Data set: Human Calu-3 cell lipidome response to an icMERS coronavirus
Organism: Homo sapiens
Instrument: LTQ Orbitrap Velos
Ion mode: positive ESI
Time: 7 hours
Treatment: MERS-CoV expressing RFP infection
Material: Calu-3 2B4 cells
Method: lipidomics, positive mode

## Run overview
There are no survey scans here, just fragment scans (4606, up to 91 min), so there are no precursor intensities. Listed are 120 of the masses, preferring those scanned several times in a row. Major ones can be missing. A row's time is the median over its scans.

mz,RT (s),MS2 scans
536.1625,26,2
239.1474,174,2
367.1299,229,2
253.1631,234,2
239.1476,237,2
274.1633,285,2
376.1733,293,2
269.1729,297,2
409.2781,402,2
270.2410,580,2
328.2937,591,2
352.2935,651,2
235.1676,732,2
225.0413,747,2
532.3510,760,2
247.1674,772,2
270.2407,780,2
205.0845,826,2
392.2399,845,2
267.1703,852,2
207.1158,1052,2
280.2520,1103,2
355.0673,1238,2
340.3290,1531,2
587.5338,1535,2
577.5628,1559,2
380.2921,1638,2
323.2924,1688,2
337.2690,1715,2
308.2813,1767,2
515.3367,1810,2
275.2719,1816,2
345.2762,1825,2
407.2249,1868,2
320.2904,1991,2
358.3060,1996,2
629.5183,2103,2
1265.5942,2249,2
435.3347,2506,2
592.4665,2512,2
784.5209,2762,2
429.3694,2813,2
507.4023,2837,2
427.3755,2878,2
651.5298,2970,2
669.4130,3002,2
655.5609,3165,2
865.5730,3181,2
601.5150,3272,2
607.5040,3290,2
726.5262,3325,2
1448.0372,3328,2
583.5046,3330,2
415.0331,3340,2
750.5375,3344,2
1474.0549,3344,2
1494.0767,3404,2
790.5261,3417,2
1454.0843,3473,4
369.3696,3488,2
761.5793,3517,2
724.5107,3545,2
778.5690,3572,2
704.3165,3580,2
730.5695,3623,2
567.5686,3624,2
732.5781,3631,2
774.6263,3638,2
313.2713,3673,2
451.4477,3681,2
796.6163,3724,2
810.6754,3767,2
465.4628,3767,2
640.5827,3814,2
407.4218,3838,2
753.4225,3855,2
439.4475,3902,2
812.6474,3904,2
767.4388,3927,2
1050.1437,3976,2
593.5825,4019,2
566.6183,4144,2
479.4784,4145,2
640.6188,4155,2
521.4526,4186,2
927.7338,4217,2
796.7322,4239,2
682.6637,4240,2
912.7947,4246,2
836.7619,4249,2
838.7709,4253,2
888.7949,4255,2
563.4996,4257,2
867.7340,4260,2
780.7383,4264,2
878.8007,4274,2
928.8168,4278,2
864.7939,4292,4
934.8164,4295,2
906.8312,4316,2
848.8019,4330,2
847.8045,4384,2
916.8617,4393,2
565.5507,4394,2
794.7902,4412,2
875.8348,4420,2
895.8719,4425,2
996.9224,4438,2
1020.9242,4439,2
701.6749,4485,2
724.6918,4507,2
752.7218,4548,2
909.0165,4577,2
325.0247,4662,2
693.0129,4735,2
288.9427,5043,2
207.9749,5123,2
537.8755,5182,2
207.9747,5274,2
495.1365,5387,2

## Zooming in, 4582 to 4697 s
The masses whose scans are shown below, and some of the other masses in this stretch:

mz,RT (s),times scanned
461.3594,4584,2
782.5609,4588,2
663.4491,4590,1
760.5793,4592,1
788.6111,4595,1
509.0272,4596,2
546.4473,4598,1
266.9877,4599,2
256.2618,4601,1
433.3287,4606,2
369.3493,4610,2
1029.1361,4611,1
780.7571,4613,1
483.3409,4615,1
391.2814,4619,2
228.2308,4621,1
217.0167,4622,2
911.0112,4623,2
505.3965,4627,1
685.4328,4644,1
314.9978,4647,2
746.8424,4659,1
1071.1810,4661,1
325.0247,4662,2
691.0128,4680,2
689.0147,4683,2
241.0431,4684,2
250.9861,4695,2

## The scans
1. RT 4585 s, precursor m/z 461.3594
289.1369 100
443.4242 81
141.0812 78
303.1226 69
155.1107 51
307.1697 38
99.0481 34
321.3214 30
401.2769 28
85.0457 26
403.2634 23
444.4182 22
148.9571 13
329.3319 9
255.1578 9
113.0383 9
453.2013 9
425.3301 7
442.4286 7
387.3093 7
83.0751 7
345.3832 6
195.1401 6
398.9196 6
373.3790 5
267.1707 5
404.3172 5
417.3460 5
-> Tentative composition C29H49O4+. A better scan would help confirm this. Some main peaks are unassigned, so the spectrum may be mixed.

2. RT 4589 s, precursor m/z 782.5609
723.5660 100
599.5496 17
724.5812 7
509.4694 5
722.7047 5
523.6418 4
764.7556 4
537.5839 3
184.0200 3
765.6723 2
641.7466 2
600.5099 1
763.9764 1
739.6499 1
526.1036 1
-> Lipid PC 34:1 (C42H82NO8P, [M+Na]+); chains and positions are not fixed. A better scan would help confirm this. (p = 0.90).
Peaks:
- m/z 723.5660 C41H81NaO6P+
- m/z 599.5496 C37H76O3P+
- m/z 509.4694 C34H62NaO+

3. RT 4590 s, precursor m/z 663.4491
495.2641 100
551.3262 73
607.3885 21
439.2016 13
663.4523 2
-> [M+H]+ of C42H63O4P; best candidate, uncertain: Tris(2,4-di-tert-butylphenyl)phosphate, CC(C)(C)c1ccc(OP(=O)(Oc2ccc(C(C)(C)C)cc2C(C)(C)C)Oc2ccc(C(C)(C)C)cc2C(C)(C)C)c(C(C)(C)C)c1. (p = 0.54). Likely class: Organic phosphoric acids and derivatives.
Chance of each structure for C42H63O4P [M+H]+:
- Tris(2,4-di-tert-butylphenyl)phosphate, CC(C)(C)c1ccc(OP(=O)(Oc2ccc(C(C)(C)C)cc2C(C)(C)C)Oc2ccc(C(C)(C)C)cc2C(C)(C)C)c(C(C)(C)C)c1, p=0.54
- tris(3,5-ditert-butylphenyl) phosphate, CC(C)(C)c1cc(OP(=O)(Oc2cc(C(C)(C)C)cc(C(C)(C)C)c2)Oc2cc(C(C)(C)C)cc(C(C)(C)C)c2)cc(C(C)(C)C)c1, p=0.04
- other, p=0.42
Peaks:
- m/z 663.4523 C42H64O4P+ precursor
- m/z 607.3885 C38H56O4P+
- m/z 551.3262 C34H48O4P+
- m/z 495.2641 C30H40O4P+
- m/z 439.2016 C26H32O4P+

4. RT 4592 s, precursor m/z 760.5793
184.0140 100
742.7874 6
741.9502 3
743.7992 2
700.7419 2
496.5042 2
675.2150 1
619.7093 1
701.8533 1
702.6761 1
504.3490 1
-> Composition C42H83NO8P+; not identified further. (p = 0.99) Likely class: Glycerophospholipids.

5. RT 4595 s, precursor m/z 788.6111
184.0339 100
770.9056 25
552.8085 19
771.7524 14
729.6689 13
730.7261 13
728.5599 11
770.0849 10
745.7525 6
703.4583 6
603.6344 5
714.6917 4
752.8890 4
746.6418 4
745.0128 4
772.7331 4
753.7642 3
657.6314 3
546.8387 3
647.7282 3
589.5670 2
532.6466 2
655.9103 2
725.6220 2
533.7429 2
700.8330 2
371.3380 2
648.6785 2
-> Tentative composition C44H87NO8P+.

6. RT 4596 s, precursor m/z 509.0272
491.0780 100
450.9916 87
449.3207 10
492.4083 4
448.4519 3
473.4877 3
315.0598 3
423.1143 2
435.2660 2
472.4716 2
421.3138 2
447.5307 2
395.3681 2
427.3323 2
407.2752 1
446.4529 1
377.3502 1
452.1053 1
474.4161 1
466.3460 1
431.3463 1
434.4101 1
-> Reads as inorganic or metal-containing ion. A better scan would help confirm this. (p = 0.78)

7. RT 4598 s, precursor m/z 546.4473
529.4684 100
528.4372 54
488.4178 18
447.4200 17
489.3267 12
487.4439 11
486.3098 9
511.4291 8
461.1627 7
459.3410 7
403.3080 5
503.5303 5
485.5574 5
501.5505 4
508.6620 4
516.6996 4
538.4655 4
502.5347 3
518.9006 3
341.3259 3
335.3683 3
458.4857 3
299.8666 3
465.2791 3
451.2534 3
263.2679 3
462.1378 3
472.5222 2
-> Tentative composition C34H60NO4+. A better scan would help confirm this.

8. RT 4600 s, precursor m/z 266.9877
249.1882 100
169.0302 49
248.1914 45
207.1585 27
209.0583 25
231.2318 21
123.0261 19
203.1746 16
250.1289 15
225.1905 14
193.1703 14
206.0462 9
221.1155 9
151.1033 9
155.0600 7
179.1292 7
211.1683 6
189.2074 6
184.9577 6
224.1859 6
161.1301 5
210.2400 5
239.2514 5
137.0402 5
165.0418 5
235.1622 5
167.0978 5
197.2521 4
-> Reads as inorganic or metal-containing ion. A better scan would help confirm this. (p = 0.78)

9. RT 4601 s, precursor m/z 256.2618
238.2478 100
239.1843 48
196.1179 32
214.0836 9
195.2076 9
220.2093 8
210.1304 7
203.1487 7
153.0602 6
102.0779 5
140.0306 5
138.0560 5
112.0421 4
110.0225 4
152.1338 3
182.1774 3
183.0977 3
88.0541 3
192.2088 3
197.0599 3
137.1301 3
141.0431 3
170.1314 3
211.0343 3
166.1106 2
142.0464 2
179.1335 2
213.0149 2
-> Tentative composition C16H34NO+.

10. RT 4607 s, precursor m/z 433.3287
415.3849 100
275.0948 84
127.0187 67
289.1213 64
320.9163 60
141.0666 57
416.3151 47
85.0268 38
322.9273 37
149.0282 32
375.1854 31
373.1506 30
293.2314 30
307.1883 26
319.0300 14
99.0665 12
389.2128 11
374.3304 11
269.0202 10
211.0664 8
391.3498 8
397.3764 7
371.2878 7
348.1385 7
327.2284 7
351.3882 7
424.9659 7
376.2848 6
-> Tentative composition C27H45O4+. A better scan would help confirm this. Some main peaks are unassigned, so the spectrum may be mixed.

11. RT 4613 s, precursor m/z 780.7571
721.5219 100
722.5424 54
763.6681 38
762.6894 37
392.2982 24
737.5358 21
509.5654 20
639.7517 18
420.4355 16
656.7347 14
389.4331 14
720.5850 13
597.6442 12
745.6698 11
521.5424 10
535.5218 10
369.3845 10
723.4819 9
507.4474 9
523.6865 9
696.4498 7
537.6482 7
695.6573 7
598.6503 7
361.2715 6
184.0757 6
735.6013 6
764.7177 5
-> Tentative composition C53H98NO2+. A better scan would help confirm this. Some main peaks are unassigned, so the spectrum may be mixed.

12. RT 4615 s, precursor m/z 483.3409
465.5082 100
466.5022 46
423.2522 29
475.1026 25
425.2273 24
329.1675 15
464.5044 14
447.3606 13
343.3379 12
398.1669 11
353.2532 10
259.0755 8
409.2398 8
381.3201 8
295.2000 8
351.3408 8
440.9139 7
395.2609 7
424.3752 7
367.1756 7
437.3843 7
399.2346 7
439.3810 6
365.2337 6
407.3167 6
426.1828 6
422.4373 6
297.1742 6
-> Tentative composition C29H48NaO4+. Another ion of the same compound would help confirm this.

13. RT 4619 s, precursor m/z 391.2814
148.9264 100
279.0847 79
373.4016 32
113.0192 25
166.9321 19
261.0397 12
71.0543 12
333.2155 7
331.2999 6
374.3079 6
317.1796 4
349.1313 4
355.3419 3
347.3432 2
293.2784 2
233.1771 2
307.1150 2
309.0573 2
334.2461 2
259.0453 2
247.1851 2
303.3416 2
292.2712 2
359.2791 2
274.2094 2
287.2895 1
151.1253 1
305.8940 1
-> Tentative composition C24H39O4+. A better scan would help confirm this. Some main peaks are unassigned, so the spectrum may be mixed.

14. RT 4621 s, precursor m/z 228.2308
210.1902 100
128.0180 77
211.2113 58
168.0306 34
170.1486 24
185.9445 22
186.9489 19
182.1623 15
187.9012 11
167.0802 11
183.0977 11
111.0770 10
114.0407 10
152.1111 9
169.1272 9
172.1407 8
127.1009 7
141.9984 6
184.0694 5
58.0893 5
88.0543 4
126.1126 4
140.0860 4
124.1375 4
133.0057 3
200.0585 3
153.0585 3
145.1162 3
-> Tentative composition C14H30NO+. A better scan would help confirm this. Some main peaks are unassigned, so the spectrum may be mixed.

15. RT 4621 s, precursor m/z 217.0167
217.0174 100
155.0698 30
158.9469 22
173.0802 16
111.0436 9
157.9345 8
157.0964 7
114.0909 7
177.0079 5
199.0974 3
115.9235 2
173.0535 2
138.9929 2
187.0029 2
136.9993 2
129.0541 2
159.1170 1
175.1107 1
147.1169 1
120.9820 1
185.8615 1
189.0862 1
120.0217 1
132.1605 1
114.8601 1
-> Small ions: 129.0541 C6H9O3+, 111.0436 C6H7O2+.

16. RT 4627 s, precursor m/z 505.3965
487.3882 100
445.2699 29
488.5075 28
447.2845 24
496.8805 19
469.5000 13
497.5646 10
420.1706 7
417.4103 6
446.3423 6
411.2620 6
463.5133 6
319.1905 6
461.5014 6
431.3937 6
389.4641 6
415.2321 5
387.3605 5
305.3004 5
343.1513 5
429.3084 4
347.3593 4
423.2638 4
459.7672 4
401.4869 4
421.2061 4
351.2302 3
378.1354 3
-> Tentative composition C30H53N2O4+.

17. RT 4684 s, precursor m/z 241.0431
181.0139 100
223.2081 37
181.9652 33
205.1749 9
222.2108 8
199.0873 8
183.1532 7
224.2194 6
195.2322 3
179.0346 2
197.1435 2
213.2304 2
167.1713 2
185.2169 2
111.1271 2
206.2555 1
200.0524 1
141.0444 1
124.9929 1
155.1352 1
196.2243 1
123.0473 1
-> Reads as inorganic or metal-containing ion. A better scan would help confirm this. (p = 0.78)

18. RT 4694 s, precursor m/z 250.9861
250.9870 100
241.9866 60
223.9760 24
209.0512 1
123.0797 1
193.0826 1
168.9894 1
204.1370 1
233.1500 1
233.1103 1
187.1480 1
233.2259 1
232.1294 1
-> Reads as inorganic or metal-containing ion. (p = 0.80)

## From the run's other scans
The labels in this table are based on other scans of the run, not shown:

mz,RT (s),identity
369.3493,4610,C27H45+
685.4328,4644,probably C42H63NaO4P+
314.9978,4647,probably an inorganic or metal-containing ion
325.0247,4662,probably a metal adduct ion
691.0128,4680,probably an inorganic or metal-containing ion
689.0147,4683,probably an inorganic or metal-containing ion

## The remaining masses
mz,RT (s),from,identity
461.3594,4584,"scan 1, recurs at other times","tentatively C29H49O4+ (the spectrum may be mixed) (perhaps background, or a peak's tail)"
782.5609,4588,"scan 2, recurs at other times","likely PC 34:1, C42H82NO8P [M+Na]+ (perhaps background, or a peak's tail)"
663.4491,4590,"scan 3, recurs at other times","tentatively Tris(2,4-di-tert-butylphenyl)phosphate, C42H63O4P [M+H]+, usually a lab contaminant (perhaps background, or a peak's tail)"
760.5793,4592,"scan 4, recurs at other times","C42H83NO8P+ (perhaps background, or a peak's tail)"
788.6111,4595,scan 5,tentatively C44H87NO8P+
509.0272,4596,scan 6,probably an inorganic or metal-containing ion
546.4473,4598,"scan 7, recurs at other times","tentatively C34H60NO4+ (perhaps background, or a peak's tail)"
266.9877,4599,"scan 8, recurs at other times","probably an inorganic or metal-containing ion (perhaps background, or a peak's tail)"
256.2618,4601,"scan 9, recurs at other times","tentatively C16H34NO+ (perhaps background, or a peak's tail)"
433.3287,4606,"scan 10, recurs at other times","tentatively C27H45O4+ (the spectrum may be mixed) (perhaps background, or a peak's tail)"
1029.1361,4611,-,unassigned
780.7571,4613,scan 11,tentatively C53H98NO2+ (the spectrum may be mixed)
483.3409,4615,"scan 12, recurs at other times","tentatively C29H48NaO4+ (perhaps background, or a peak's tail)"
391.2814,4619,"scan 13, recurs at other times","tentatively C24H39O4+ (the spectrum may be mixed) (perhaps background, or a peak's tail)"
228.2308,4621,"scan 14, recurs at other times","tentatively C14H30NO+ (the spectrum may be mixed) (perhaps background, or a peak's tail)"
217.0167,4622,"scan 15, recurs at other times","unassigned (perhaps background, or a peak's tail)"
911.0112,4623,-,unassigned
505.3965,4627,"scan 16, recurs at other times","tentatively C30H53N2O4+ (perhaps background, or a peak's tail)"
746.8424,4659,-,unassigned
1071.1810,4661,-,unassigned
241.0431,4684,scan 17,probably an inorganic or metal-containing ion
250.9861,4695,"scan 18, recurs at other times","probably an inorganic or metal-containing ion (perhaps background, or a peak's tail)"